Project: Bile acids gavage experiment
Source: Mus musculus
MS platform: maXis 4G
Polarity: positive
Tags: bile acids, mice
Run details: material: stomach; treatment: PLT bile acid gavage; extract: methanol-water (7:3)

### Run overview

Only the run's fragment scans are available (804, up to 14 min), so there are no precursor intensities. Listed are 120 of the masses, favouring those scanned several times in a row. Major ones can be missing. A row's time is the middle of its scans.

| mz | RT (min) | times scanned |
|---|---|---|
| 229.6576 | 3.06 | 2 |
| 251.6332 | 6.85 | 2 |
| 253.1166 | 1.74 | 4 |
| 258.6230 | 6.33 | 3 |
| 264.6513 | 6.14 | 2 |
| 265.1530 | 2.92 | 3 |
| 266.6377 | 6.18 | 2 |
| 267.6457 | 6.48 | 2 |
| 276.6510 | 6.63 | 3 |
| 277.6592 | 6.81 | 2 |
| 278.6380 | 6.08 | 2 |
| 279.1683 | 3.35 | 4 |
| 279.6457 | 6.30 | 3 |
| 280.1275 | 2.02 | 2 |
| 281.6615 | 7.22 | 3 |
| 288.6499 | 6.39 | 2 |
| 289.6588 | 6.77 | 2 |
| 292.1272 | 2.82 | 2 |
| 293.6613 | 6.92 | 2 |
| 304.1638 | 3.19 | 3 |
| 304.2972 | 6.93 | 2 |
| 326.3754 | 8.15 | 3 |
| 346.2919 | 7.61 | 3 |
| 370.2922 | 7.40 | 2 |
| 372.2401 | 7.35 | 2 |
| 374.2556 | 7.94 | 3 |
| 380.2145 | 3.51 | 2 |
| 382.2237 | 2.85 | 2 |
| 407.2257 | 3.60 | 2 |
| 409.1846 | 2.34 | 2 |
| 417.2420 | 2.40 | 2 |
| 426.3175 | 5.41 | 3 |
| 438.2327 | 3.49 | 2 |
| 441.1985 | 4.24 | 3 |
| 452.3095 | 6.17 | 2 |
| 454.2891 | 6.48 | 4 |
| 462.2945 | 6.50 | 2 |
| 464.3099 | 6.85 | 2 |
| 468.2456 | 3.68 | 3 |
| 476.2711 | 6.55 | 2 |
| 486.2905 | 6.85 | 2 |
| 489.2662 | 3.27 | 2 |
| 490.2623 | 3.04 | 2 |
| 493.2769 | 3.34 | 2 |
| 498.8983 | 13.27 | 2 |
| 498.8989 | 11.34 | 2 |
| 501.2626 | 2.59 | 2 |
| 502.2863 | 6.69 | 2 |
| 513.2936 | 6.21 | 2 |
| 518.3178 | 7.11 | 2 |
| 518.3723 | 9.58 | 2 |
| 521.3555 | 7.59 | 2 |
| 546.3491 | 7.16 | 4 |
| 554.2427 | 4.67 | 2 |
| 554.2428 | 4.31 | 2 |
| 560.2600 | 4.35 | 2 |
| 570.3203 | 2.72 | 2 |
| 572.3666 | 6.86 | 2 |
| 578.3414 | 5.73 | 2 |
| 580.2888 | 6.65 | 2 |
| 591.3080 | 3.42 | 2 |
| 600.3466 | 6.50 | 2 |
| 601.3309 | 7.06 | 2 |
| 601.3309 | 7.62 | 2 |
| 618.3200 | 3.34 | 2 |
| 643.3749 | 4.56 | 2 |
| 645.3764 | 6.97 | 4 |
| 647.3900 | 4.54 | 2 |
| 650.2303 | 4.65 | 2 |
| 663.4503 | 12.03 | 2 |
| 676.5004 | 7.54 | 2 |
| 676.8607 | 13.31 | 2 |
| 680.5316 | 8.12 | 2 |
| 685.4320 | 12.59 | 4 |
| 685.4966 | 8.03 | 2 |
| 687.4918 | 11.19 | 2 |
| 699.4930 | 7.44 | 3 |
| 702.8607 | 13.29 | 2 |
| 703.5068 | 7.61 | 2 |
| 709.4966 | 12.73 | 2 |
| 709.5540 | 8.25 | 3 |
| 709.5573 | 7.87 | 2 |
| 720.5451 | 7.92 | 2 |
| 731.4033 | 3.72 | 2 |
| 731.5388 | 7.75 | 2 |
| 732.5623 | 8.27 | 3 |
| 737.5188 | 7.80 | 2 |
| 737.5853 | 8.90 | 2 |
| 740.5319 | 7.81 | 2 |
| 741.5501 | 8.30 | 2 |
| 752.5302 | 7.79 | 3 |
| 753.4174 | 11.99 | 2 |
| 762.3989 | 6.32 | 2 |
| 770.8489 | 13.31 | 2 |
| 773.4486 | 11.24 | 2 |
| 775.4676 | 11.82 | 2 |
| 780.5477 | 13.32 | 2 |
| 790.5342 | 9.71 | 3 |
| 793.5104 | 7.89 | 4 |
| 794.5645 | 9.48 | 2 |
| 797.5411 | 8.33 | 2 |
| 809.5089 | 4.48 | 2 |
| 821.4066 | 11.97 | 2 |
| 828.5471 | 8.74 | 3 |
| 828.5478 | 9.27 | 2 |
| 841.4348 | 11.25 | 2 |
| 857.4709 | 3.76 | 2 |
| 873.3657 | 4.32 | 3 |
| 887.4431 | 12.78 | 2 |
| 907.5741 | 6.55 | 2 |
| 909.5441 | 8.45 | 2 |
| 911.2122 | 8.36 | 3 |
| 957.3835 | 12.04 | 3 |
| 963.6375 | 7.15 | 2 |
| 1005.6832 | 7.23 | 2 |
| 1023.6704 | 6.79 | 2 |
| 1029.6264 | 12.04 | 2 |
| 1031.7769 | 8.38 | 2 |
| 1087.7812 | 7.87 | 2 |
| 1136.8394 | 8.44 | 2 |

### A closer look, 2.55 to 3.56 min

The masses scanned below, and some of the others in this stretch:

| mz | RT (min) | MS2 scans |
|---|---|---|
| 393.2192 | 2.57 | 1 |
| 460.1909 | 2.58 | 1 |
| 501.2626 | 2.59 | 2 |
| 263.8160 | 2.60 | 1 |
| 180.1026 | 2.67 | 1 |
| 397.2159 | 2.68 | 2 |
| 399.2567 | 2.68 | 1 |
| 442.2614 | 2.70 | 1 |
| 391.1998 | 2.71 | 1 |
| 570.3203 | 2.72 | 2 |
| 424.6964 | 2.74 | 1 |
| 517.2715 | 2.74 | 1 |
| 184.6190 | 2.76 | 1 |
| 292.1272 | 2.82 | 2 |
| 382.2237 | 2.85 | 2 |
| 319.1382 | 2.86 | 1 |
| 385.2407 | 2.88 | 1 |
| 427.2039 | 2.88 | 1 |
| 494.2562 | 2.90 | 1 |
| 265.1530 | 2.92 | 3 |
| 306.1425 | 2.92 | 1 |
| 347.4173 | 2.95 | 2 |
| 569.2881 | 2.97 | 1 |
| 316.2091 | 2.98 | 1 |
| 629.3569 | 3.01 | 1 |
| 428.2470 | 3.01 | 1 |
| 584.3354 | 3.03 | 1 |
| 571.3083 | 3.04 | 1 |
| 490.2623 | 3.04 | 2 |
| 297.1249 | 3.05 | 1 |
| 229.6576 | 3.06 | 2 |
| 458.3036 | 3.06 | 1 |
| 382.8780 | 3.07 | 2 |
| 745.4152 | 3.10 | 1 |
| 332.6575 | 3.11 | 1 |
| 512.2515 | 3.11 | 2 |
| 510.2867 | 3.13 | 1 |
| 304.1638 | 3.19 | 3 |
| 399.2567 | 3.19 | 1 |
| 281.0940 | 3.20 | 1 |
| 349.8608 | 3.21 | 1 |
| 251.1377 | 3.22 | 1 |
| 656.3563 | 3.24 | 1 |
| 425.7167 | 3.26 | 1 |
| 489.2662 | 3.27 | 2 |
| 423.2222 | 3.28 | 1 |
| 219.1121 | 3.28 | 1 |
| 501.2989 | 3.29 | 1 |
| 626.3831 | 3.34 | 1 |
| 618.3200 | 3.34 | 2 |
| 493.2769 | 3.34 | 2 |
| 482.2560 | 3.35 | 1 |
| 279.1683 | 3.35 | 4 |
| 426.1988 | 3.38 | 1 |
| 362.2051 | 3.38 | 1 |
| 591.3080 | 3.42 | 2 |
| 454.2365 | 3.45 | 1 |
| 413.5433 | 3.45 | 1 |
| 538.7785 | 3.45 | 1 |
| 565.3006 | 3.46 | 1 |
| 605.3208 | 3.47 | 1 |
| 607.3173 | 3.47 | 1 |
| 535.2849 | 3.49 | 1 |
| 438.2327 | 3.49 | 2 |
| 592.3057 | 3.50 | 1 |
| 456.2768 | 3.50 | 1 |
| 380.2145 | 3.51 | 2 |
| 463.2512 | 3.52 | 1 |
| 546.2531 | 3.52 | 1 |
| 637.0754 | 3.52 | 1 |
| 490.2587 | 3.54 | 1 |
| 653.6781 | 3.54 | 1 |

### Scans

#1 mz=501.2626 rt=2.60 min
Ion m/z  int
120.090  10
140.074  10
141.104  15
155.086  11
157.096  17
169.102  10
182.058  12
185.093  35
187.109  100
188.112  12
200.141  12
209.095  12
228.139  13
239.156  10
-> Low-mass fragments fit 169.102 C13H13+, 155.086 C12H11+. No confident formula. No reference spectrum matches.

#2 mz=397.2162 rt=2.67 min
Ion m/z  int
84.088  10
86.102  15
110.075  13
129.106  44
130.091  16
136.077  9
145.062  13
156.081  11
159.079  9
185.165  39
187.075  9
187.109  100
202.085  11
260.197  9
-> Low-mass fragments fit 156.081 C11H10N+, 136.077 C8H10NO+. No confident formula. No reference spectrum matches.

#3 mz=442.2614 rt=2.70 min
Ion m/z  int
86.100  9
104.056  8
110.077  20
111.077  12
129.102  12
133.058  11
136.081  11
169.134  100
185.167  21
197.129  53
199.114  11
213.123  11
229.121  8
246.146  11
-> Ion formula probably C20H36N5O6+. This scan alone may not settle the call.
Peaks:
- 246.146: C10H20N3O4+
- 213.123: C10H17N2O3+
- 197.129: C10H17N2O2+
- 169.134: C9H17N2O+
- 129.102: C6H13N2O+

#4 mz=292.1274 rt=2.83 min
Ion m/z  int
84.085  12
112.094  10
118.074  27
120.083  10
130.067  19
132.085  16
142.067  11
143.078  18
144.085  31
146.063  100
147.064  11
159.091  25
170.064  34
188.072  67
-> Ion C14H18N3O4+, likely [M+H]+ of C14H17N3O4; structure open. Some main peaks are unassigned, so the spectrum may be mixed.

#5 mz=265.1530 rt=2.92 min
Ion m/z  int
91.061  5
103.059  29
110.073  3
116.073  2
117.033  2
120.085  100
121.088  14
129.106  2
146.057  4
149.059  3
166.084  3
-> Composition C14H21N2O3+; not identified further. This scan alone may not settle the call. Some main peaks are unassigned, so the spectrum may be mixed.

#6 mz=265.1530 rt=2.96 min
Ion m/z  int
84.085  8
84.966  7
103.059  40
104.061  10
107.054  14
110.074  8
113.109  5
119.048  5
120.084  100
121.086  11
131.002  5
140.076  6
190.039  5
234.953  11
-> Composition C14H21N2O3+; not identified further. Some main peaks are unassigned, so the spectrum may be mixed.

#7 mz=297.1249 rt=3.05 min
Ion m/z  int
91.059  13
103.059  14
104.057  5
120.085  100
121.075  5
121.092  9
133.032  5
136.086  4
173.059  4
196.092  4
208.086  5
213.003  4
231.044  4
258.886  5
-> Ion C14H21N2O3S+, likely [M+H]+ of C14H20N2O3S; structure open. Class: Carboxylic acids and derivatives.
Peaks:
- 173.059: C11H9O2+
- 133.032: C5H9O2S+
- 120.085: C5H14NS+

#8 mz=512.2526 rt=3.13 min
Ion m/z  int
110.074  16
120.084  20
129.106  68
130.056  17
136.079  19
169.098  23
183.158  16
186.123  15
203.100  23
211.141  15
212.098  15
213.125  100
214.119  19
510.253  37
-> Low-mass fragments fit 169.098 C8H13N2O2+. No confident formula. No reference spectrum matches.

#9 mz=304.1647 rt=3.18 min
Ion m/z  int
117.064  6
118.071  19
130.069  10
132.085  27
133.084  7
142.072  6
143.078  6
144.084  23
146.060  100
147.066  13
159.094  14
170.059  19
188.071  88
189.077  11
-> Tentatively Val-trp, CC(C)C(N)C(=O)NC(Cc1c[nH]c2ccccc12)C(=O)O or a related isomer (C16H21N3O3, [M+H]+). This scan alone may not settle the call.
Structure candidates for C16H21N3O3 [M+H]+, most likely first:
- Val-trp, CC(C)C(N)C(=O)NC(Cc1c[nH]c2ccccc12)C(=O)O: 0.20
- 2-(2-aminopentanoylamino)-3-(1H-indol-3-yl)propanoic acid, CCCC(N)C(=O)NC(Cc1c[nH]c2ccccc12)C(=O)O: 0.14
- tryptophylvaline, CC(C)C(NC(=O)C(N)Cc1c[nH]c2ccccc12)C(=O)O: 0.03
- something else: 0.63
Peaks:
- 188.071: C11H10NO2+
- 146.060: C9H8NO+

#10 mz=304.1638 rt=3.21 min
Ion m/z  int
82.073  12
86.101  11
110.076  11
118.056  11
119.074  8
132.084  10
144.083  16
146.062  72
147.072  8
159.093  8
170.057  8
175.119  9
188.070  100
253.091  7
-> Tentatively Val-trp, CC(C)C(N)C(=O)NC(Cc1c[nH]c2ccccc12)C(=O)O or a related isomer (C16H21N3O3, [M+H]+). Some main peaks are unassigned, so the spectrum may be mixed.

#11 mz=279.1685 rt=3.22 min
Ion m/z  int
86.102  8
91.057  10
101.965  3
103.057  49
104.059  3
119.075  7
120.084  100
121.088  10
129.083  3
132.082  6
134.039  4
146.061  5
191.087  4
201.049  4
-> Composition C15H23N2O3+; not identified further. This scan alone may not settle the call. Some main peaks are unassigned, so the spectrum may be mixed.

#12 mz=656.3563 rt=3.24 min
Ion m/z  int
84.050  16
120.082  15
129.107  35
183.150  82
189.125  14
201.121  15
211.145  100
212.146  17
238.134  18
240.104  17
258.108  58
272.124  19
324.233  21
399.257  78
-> No confident formula. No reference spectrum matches.

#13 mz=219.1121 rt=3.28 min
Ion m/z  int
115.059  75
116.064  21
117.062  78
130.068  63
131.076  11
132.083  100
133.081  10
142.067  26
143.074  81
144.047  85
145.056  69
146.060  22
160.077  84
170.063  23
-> Ion formula probably C12H15N2O2+. Another ion of the same compound would help confirm this. Some main peaks are unassigned, so the spectrum may be mixed.

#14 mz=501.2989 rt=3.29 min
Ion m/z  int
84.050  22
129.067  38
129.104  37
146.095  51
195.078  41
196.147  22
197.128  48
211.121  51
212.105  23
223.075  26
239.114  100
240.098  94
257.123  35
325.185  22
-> Ion C22H41N6O7+, likely [M+H]+ of C22H40N6O7; structure open. Class: Polypeptides.
Peaks:
- 240.098: C10H14N3O4+
- 223.075: C15H11O2+
- 211.121: C11H17NO3+•
- 197.128: C10H17N2O2+
- 129.067: C5H9N2O2+

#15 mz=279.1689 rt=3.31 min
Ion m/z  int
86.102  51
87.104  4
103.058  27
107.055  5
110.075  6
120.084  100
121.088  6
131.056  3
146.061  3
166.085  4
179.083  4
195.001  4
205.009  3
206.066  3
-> Composition C15H23N2O3+; not identified further. Some main peaks are unassigned, so the spectrum may be mixed.

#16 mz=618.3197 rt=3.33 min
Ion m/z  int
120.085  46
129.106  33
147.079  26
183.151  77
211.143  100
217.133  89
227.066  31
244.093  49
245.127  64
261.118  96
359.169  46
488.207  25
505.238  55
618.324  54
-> Ion C29H44N7O8+, likely [M+H]+ of C29H43N7O8; structure open. Class: Polypeptides. This scan alone may not settle the call.
Peaks:
- 618.324: C29H44N7O8+ (precursor)
- 488.207: C27H28N4O5+•
- 261.118: C7H15N7O4+•
- 244.093: C9H14N3O5+
- 227.066: C9H11N2O5+
- 217.133: C13H17N2O+
- 211.143: C9H17N5O+•
- 147.079: C8H9N3+•

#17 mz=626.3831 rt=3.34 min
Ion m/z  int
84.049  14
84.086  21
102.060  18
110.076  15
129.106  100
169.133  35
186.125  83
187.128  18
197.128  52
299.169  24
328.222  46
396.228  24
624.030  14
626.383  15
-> No confident formula. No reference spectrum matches.

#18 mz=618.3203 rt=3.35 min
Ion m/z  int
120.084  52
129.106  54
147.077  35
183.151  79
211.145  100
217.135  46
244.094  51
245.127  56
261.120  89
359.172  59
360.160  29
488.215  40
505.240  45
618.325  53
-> Ion C29H44N7O8+, likely [M+H]+ of C29H43N7O8; structure open. Class: Polypeptides. This scan alone may not settle the call.
Peaks:
- 618.325: C29H44N7O8+ (precursor)
- 505.240: C23H33N6O7+
- 488.215: C23H30N5O7+
- 261.120: C9H17N4O5+
- 217.135: C13H17N2O+
- 211.145: C11H19N2O2+
- 147.077: C5H11N2O3+

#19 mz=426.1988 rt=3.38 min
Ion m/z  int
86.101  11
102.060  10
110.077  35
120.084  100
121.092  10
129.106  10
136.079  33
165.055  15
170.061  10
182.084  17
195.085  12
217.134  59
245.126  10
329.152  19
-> Ion formula probably C23H28N3O5+. Some main peaks are unassigned, so the spectrum may be mixed.

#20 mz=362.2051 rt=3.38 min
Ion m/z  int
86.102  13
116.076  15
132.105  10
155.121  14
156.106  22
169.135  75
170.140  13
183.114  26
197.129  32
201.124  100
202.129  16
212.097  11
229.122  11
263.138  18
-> Ion formula probably C19H28N3O4+.

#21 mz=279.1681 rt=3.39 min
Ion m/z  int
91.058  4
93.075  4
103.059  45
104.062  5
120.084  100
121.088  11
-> Composition C15H23N2O3+; not identified further. This scan alone may not settle the call. Some main peaks are unassigned, so the spectrum may be mixed.

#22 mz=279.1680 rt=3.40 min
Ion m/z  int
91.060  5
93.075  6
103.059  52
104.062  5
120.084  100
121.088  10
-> Composition C15H23N2O3+; not identified further. This scan alone may not settle the call. Some main peaks are unassigned, so the spectrum may be mixed.

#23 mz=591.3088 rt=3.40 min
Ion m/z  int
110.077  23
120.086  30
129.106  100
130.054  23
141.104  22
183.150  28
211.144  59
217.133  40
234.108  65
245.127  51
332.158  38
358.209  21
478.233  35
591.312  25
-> Ion formula probably C28H43N6O8+.
Structure candidates for C28H42N6O8 [M+H]+, most likely first:
- CCC(C)C(N)C(=O)N1CCCC1C(=O)NC(Cc1ccccc1)C(=O)NC(CO)C(=O)NC(CCC(N)=O)C(=O)O (in silico): 0.12
- something else: 0.88
Peaks:
- 591.312: C28H43N6O8+ (precursor)
- 478.233: C27H32N3O5+
- 358.209: C15H28N5O5+
- 332.158: C12H22N5O6+
- 234.108: C8H16N3O5+
- 217.133: C13H17N2O+
- 211.144: C11H19N2O2+
- 183.150: C10H19N2O+

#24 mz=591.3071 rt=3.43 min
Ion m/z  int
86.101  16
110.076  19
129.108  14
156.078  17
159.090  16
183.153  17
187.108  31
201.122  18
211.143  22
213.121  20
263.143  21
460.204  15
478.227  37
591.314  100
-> Ion formula probably C28H43N6O8+. This scan alone may not settle the call.
Peaks:
- 591.314: C28H43N6O8+ (precursor)
- 263.143: C19H19O+
- 213.121: C8H15N5O2+•
- 211.143: C9H17N5O+•
- 187.108: C8H15N2O3+
- 156.078: C6H10N3O2+

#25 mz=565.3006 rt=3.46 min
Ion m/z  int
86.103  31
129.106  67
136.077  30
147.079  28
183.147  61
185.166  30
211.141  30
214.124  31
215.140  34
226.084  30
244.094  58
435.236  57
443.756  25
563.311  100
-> No confident formula. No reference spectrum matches.

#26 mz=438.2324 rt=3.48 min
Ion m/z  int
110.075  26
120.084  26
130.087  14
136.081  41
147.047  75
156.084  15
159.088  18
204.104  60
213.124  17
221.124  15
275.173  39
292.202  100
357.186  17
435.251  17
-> Low-mass fragments fit 130.087 C6H12NO2+. No confident formula. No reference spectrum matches.

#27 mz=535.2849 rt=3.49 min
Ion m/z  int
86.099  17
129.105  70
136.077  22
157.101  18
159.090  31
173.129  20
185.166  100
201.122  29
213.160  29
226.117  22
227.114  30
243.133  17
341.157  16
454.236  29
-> Ion formula probably C25H39N6O7+. This scan alone may not settle the call.
Peaks:
- 341.157: C13H21N6O5+
- 243.133: C9H17N5O3+•
- 213.160: C11H21N2O2+
- 185.166: C10H21N2O+
- 173.129: C8H17N2O2+
- 157.101: C12H13+

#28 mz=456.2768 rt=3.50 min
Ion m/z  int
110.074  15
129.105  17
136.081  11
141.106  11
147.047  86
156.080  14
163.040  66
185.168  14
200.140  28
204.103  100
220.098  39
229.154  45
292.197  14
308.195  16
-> Ion formula probably C21H38N5O6+. This scan alone may not settle the call.

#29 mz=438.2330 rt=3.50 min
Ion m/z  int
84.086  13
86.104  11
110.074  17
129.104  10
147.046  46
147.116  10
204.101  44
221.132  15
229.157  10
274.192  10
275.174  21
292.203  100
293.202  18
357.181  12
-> [M+H]+ of C25H31N3O4, probably Dicoumaroyl Spermidine, O=C(C=Cc1ccc(O)cc1)NCCCCNCCCNC(=O)C=Cc1ccc(O)cc1. This scan alone may not settle the call.
Structure candidates for C25H31N3O4 [M+H]+, most likely first:
- Dicoumaroyl Spermidine, O=C(C=Cc1ccc(O)cc1)NCCCCNCCCNC(=O)C=Cc1ccc(O)cc1: 0.75
- something else: 0.25
Peaks:
- 357.181: C20H25N2O4+ loss of C5H7N
- 293.202: C20H25N2+
- 292.203: C16H26N3O2+
- 274.192: C16H24N3O+
- 229.157: C14H19N3+•
- 221.132: C17H17+
- 204.101: C12H14NO2+

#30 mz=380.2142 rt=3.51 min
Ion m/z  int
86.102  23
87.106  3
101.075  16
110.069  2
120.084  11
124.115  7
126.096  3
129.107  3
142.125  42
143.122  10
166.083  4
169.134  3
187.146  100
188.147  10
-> Composition C19H30N3O5+; not identified further. This scan alone may not settle the call. Some main peaks are unassigned, so the spectrum may be mixed.

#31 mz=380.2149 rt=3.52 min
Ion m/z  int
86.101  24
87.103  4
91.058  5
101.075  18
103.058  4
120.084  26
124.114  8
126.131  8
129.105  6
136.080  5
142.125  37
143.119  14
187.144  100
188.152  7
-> Ion C19H30N3O5+, likely [M+H]+ of C19H29N3O5; structure open. Some main peaks are unassigned, so the spectrum may be mixed.

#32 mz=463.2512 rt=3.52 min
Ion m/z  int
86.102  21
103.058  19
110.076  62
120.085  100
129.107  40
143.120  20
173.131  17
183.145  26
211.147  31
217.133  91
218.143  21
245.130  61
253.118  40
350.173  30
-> Ion formula probably C23H35N4O6+.

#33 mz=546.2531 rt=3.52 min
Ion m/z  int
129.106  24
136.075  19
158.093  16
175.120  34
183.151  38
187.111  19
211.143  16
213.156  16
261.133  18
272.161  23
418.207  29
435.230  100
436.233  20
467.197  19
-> Low-mass fragments fit 158.093 C6H12N3O2+. No confident formula. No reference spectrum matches.

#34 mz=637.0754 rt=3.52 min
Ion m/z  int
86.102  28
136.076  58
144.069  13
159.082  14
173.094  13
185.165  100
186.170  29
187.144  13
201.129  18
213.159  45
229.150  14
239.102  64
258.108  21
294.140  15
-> Low-mass fragments fit 136.076 C8H10NO+. Possible markers: 136.076 (tyrosine immonium). No confident formula. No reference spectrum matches.

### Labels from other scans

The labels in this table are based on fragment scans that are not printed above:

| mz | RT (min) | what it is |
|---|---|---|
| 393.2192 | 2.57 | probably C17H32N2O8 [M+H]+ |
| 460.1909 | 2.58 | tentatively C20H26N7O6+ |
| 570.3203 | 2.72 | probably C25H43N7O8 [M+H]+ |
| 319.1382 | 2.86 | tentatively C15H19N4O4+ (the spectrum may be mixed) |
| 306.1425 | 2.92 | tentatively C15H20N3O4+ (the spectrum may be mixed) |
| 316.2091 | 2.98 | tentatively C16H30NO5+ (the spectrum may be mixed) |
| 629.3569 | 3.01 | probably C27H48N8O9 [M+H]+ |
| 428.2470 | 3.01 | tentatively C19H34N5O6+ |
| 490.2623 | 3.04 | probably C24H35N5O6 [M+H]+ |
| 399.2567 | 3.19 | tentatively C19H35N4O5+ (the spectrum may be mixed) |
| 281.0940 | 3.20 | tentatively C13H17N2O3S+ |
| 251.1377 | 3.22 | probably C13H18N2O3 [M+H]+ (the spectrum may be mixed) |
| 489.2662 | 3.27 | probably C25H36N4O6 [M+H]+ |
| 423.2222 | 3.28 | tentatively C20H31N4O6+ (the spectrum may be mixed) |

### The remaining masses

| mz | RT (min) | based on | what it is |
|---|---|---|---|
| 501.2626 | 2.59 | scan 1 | unlabelled |
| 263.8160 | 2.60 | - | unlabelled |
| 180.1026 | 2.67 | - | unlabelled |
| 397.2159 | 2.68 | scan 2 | unlabelled |
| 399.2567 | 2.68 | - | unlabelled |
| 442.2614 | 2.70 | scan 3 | tentatively C20H36N5O6+ |
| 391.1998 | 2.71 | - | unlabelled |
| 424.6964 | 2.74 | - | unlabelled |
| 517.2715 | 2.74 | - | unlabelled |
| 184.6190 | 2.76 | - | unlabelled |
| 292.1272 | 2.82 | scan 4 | probably C14H17N3O4 [M+H]+ (the spectrum may be mixed) |
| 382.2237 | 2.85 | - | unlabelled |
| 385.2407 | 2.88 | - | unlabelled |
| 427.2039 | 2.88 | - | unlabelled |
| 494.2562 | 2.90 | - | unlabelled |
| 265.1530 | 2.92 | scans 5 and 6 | probably C14H21N2O3+ (the spectrum may be mixed) |
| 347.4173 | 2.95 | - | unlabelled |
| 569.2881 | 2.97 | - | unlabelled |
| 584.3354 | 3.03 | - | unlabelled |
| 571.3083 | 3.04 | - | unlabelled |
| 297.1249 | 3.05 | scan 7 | probably C14H20N2O3S [M+H]+ |
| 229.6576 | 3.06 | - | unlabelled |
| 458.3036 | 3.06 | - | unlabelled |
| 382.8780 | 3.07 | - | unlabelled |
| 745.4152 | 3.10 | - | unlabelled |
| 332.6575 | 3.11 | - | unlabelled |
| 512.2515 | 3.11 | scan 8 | unlabelled |
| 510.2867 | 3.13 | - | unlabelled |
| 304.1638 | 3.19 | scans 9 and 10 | tentatively Val-trp or an isomer, C16H21N3O3 [M+H]+ |
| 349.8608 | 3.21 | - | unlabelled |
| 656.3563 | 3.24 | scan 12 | unlabelled |
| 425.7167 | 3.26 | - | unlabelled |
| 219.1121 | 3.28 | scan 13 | tentatively C12H15N2O2+ (the spectrum may be mixed) |
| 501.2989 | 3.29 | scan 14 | probably C22H40N6O7 [M+H]+ |
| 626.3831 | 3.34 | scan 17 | unlabelled |
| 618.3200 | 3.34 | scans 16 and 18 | probably C29H43N7O8 [M+H]+ |
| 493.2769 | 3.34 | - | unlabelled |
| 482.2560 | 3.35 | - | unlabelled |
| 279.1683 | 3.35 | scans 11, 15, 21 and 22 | probably C15H23N2O3+ (the spectrum may be mixed) |
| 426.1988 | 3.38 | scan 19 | tentatively C23H28N3O5+ (the spectrum may be mixed) |
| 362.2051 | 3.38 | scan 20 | tentatively C19H28N3O4+ |
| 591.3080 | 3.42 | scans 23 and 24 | tentatively C28H43N6O8+ |
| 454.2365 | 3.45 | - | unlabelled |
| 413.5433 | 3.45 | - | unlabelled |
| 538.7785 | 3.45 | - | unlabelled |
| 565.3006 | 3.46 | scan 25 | unlabelled |
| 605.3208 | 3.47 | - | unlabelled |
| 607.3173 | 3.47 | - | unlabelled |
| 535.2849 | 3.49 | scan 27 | tentatively C25H39N6O7+ |
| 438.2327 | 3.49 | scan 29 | likely Dicoumaroyl Spermidine, C25H31N3O4 [M+H]+ |
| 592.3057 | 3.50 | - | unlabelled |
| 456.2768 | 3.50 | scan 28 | tentatively C21H38N5O6+ |
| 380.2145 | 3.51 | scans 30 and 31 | probably C19H29N3O5 [M+H]+ (the spectrum may be mixed) |
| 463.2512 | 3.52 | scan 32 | tentatively C23H35N4O6+ |
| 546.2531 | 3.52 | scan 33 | unlabelled |
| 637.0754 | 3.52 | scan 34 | unlabelled |
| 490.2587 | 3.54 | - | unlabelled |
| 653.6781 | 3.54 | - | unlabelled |